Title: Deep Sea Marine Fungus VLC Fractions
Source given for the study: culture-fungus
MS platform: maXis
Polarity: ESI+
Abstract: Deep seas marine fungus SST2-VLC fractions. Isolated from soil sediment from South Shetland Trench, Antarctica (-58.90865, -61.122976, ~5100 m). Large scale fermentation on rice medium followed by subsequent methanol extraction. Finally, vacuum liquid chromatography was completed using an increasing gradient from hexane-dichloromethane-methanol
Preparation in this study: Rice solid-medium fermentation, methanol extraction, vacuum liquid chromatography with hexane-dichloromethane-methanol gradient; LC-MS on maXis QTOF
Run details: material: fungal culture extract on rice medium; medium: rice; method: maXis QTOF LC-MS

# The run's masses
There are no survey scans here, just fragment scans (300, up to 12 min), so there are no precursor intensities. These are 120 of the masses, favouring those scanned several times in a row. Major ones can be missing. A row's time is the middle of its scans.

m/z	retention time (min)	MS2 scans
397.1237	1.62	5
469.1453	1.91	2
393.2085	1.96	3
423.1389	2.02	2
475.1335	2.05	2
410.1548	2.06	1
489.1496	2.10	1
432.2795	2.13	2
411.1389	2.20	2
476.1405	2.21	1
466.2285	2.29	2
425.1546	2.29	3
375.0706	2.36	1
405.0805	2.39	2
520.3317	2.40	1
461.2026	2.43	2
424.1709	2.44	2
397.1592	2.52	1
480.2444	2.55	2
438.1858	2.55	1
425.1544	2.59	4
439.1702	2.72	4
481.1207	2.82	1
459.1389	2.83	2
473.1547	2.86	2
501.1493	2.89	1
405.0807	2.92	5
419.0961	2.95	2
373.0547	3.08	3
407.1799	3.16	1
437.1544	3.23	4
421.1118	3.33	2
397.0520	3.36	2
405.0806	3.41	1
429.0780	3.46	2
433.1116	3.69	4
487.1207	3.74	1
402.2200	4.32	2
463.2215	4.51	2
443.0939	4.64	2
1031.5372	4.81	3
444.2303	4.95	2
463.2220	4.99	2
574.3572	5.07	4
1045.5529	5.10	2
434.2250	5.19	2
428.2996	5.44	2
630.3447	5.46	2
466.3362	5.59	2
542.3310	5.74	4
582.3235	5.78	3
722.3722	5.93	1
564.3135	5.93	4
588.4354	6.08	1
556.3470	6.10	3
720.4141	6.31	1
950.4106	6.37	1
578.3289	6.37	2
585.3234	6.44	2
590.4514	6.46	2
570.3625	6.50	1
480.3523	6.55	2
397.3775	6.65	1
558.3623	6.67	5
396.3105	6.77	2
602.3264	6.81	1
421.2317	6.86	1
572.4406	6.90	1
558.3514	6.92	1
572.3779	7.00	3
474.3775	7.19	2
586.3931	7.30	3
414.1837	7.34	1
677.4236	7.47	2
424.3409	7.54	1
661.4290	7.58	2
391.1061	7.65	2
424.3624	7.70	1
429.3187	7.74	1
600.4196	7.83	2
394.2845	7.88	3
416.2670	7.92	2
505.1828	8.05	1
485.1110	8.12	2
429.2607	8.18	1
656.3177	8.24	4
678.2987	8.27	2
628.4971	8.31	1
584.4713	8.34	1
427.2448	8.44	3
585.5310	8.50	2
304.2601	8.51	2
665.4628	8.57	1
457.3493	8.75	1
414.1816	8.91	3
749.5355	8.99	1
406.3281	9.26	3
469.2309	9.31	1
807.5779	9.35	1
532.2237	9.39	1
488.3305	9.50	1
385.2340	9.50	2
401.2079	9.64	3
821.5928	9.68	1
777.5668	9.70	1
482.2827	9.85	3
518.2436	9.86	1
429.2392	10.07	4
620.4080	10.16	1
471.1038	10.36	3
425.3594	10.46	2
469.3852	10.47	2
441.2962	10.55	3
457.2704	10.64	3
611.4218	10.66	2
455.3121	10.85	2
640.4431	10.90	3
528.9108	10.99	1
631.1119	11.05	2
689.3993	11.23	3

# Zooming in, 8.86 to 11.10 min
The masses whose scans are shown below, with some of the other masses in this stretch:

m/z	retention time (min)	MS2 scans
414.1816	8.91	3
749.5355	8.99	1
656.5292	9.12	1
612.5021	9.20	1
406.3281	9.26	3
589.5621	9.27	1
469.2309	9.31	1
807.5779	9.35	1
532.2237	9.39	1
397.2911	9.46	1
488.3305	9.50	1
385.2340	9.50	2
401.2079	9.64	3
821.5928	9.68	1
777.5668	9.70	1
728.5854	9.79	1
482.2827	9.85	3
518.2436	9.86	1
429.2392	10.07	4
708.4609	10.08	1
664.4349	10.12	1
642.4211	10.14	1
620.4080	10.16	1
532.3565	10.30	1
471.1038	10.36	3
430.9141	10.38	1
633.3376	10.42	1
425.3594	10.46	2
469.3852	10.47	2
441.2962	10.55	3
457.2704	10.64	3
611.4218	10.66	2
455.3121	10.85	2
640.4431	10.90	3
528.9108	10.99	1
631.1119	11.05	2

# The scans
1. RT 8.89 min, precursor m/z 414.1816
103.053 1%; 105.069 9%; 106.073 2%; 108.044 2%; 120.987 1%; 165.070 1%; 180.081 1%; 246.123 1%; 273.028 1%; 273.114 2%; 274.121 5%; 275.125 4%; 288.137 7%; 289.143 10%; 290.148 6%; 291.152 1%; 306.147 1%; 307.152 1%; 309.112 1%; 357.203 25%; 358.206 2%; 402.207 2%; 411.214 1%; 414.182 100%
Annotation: Fragments with one fitting formula: 108.044 C6H6NO+, 105.069 C8H9+.

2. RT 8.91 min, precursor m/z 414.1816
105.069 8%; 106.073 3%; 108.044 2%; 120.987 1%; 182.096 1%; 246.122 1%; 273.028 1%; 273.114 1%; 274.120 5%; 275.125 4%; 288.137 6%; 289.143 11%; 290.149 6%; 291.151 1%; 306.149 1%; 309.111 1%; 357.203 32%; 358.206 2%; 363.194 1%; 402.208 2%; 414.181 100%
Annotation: Fragments with one fitting formula: 108.044 C6H6NO+, 105.069 C8H9+.

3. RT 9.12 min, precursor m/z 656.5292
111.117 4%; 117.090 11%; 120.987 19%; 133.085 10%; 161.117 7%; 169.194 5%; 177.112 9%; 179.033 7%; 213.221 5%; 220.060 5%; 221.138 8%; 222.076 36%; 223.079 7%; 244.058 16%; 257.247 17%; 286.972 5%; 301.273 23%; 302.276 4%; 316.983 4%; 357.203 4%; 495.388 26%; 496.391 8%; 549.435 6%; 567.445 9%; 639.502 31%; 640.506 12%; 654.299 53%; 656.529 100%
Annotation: Precursor loses NH3 to 639.502. Fragments with one fitting formula: 169.194 C12H25+, 161.117 C8H17O3+, 133.085 C6H13O3+, 117.090 C6H13O2+, 111.117 C8H15+.

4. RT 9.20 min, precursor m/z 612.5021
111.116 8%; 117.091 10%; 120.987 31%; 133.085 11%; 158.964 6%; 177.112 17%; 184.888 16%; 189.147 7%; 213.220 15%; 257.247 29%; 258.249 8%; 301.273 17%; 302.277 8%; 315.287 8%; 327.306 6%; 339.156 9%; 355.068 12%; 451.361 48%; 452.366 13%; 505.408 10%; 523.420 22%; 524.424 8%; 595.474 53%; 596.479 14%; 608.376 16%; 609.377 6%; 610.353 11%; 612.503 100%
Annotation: [M+NH4]+ of C32H66O9; probably CCCCCCCCCCCCCCCCOCCOCCOCCOCCOCCOCCOCCOCCO or a near isomer. Estimated probability 0.71.
Assigned peaks: m/z 612.503 precursor | m/z 595.474 C32H67O9+ loss of NH3 | m/z 523.420 C28H59O8+ loss of C4H11NO | m/z 451.361 C24H51O7+ | m/z 315.287 C19H39O3+ | m/z 301.273 C18H37O3+ | m/z 257.247 C16H33O2+ | m/z 213.220 C14H29O+ | m/z 189.147 C10H21O3+ | m/z 117.091 C6H13O2+ | m/z 111.116 C8H15+

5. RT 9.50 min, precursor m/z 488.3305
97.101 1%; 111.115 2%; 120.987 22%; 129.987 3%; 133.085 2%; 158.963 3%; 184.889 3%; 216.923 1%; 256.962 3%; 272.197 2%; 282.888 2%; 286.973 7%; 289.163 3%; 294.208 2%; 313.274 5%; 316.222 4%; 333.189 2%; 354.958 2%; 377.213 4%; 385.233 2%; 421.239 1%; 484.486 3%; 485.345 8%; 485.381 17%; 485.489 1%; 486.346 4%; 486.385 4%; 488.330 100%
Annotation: Fragments with one fitting formula: 133.085 C6H13O3+, 97.101 C7H13+.

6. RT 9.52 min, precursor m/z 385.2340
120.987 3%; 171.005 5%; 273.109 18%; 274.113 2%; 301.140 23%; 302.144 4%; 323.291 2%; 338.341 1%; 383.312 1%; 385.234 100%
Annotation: Ion formula probably C22H34NaO4+. Estimated probability 0.58.
Possible structures for C22H34O4 [M+Na]+ (probability): Hexyl octyl phthalate, CCCCCCCCOC(=O)c1ccccc1C(=O)OCCCCCC, p=0.29 | 2-O-(2-ethylhexyl) 1-O-hexyl benzene-1,2-dicarboxylate, CCCCCCOC(=O)c1ccccc1C(=O)OCC(CC)CCCC, p=0.04 | something else, p=0.67
Assigned peaks: m/z 385.234 precursor | m/z 301.140 C16H22NaO4+ loss of C6H12 | m/z 273.109 C14H18NaO4+

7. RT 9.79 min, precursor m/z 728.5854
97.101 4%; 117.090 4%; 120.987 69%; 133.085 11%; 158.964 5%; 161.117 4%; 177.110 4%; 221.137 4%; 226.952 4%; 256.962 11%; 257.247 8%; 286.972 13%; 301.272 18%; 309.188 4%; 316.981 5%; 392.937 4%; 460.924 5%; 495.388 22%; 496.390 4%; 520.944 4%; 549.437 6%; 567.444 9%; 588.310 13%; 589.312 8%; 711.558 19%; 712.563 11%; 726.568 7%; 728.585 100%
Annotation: Precursor loses NH3 to 711.558. Fragments with one fitting formula: 161.117 C8H17O3+, 133.085 C6H13O3+, 117.090 C6H13O2+, 97.101 C7H13+.

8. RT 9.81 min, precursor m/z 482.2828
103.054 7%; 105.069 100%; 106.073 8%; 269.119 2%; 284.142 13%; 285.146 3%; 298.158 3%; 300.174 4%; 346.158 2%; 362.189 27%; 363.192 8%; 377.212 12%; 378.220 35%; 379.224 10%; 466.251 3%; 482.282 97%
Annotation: Tentatively N,4-bis(1-phenylethyl)-N-[4-(1-phenylethyl)phenyl]aniline, CC(c1ccccc1)c1ccc(N(c2ccc(C(C)c3ccccc3)cc2)C(C)c2ccccc2)cc1 or a related isomer (C36H35N, [M+H]+). Estimated probability 0.51.
Possible structures for C36H35N [M+H]+ (probability): N,4-bis(1-phenylethyl)-N-[4-(1-phenylethyl)phenyl]aniline, CC(c1ccccc1)c1ccc(N(c2ccc(C(C)c3ccccc3)cc2)C(C)c2ccccc2)cc1, p=0.34 | something else, p=0.66
Assigned peaks: m/z 482.282 precursor | m/z 378.220 C28H28N+ | m/z 377.212 C28H27N+• | m/z 362.189 C27H24N+ | m/z 284.142 C21H18N+ | m/z 105.069 C8H9+ | m/z 103.054 C8H7+

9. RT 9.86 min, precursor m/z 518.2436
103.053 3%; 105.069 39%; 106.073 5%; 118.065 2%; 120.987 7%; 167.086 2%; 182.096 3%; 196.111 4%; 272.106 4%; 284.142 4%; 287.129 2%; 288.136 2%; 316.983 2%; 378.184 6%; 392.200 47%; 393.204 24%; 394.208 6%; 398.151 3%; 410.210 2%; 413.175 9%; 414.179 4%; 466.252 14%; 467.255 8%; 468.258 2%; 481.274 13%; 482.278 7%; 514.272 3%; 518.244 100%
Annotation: Fragments with one fitting formula: 105.069 C8H9+. Tentative formulas, best first: C30H33FN3O4+, score 0.10.

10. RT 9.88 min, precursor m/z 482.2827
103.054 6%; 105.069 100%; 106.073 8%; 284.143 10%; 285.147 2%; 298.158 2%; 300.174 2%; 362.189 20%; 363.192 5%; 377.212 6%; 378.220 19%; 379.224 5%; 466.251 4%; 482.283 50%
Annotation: Tentatively N,4-bis(1-phenylethyl)-N-[4-(1-phenylethyl)phenyl]aniline, CC(c1ccccc1)c1ccc(N(c2ccc(C(C)c3ccccc3)cc2)C(C)c2ccccc2)cc1 or a related isomer (C36H35N, [M+H]+). Estimated probability 0.51.
Possible structures for C36H35N [M+H]+ (probability): N,4-bis(1-phenylethyl)-N-[4-(1-phenylethyl)phenyl]aniline, CC(c1ccccc1)c1ccc(N(c2ccc(C(C)c3ccccc3)cc2)C(C)c2ccccc2)cc1, p=0.34 | something else, p=0.66
Assigned peaks: m/z 482.283 precursor | m/z 378.220 C28H28N+ | m/z 362.189 C27H24N+ | m/z 284.143 C21H18N+ | m/z 105.069 C8H9+ | m/z 103.054 C8H7+

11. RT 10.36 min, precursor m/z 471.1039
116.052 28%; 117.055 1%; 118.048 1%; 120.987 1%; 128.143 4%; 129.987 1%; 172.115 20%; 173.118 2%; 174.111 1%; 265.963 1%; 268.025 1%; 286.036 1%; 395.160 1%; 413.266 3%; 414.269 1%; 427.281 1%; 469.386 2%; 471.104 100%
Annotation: Fragments with one fitting formula: 128.143 C8H18N+.

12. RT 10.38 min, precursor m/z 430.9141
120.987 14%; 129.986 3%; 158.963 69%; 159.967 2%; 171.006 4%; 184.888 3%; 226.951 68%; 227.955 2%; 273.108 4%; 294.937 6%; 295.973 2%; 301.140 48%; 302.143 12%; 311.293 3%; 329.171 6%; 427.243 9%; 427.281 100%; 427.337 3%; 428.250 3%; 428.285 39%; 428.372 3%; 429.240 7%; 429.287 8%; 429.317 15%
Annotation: Likely salt cluster ion. A better scan would help confirm this. Estimated probability 0.56.

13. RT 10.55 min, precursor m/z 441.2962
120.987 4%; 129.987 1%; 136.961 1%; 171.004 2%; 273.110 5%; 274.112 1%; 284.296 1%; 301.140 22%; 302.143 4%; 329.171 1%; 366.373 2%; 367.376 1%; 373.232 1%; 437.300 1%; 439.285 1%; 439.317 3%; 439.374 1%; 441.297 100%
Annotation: Tentatively 1-O-heptyl 2-O-undecyl benzene-1,2-dicarboxylate, CCCCCCCCCCCOC(=O)c1ccccc1C(=O)OCCCCCCC or a related isomer (C26H42O4, [M+Na]+). Estimated probability 0.51. Class: Benzene and substituted derivatives.
Assigned peaks: m/z 441.297 precursor | m/z 329.171 C18H26NaO4+ | m/z 301.140 C16H22NaO4+ | m/z 273.110 C14H18NaO4+

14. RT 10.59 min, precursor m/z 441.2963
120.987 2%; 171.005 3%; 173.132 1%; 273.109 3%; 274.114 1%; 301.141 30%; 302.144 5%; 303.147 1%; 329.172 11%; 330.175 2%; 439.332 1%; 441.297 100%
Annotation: Tentatively 1-O-heptyl 2-O-undecyl benzene-1,2-dicarboxylate, CCCCCCCCCCCOC(=O)c1ccccc1C(=O)OCCCCCCC or a related isomer (C26H42O4, [M+Na]+). Estimated probability 0.50. Class: Benzene and substituted derivatives.
Assigned peaks: m/z 441.297 precursor | m/z 329.172 C18H26NaO4+ | m/z 301.141 C16H22NaO4+ | m/z 273.109 C14H18NaO4+

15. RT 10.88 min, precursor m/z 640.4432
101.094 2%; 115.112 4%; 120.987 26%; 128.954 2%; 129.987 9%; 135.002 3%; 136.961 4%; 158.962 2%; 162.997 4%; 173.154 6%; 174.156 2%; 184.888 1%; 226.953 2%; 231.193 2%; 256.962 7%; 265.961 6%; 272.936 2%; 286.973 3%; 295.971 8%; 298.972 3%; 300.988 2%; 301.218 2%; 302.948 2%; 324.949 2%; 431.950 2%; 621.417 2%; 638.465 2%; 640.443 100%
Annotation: Fragments with one fitting formula: 173.154 C10H21O2+, 115.112 C7H15O+.

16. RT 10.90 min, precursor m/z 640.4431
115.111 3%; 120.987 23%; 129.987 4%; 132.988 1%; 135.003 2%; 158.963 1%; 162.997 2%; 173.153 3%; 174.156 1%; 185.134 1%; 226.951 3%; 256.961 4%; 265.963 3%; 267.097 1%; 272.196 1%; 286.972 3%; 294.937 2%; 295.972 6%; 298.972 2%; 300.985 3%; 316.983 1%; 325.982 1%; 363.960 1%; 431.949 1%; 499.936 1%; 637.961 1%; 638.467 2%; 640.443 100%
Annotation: Fragments with one fitting formula: 173.153 C10H21O2+, 115.111 C7H15O+.

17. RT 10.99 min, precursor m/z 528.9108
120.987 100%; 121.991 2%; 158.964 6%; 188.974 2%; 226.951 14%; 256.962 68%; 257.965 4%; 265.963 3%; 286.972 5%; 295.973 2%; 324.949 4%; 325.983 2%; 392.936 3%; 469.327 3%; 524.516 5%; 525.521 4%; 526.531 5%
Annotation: Likely inorganic or metal-containing ion. Estimated probability 0.65.

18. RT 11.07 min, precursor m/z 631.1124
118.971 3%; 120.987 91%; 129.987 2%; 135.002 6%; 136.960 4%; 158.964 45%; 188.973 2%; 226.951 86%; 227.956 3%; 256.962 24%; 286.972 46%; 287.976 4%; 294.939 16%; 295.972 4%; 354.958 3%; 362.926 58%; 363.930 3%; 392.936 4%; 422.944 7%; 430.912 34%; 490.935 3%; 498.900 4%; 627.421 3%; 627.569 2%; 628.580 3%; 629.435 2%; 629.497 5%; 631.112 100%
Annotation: Likely inorganic or metal-containing ion. Estimated probability 0.80.

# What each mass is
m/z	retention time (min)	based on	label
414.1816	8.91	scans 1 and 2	unassigned
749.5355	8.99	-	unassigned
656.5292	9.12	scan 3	unassigned
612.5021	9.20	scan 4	likely CCCCCCCCCCCCCCCCOCCOCCOCCOCCOCCOCCOCCOCCO or an isomer, C32H66O9 [M+NH4]+, usually a lab contaminant
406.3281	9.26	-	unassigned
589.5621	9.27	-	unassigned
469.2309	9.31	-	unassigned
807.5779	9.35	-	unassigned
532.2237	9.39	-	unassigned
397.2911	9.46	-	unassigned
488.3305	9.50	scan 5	unassigned
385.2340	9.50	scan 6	tentatively C22H34NaO4+
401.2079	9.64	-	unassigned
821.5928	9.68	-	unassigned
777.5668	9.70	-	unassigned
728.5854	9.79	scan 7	unassigned
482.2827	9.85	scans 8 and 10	tentatively N,4-bis(1-phenylethyl)-N-[4-(1-phenylethyl)phenyl]aniline or an isomer, C36H35N [M+H]+, usually a lab contaminant
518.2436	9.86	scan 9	unassigned
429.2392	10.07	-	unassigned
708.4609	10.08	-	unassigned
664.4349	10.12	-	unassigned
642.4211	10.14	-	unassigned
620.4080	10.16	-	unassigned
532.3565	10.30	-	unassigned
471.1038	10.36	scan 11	unassigned
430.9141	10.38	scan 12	probably a salt cluster ion
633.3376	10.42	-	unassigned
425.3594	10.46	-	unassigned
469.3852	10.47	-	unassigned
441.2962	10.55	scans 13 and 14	tentatively 1-O-heptyl 2-O-undecyl benzene-1,2-dicarboxylate or an isomer, C26H42O4 [M+Na]+, usually a lab contaminant
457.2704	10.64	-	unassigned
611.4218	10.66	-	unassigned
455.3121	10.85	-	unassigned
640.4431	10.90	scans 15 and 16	unassigned
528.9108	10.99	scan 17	probably an inorganic or metal-containing ion
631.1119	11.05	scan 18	probably an inorganic or metal-containing ion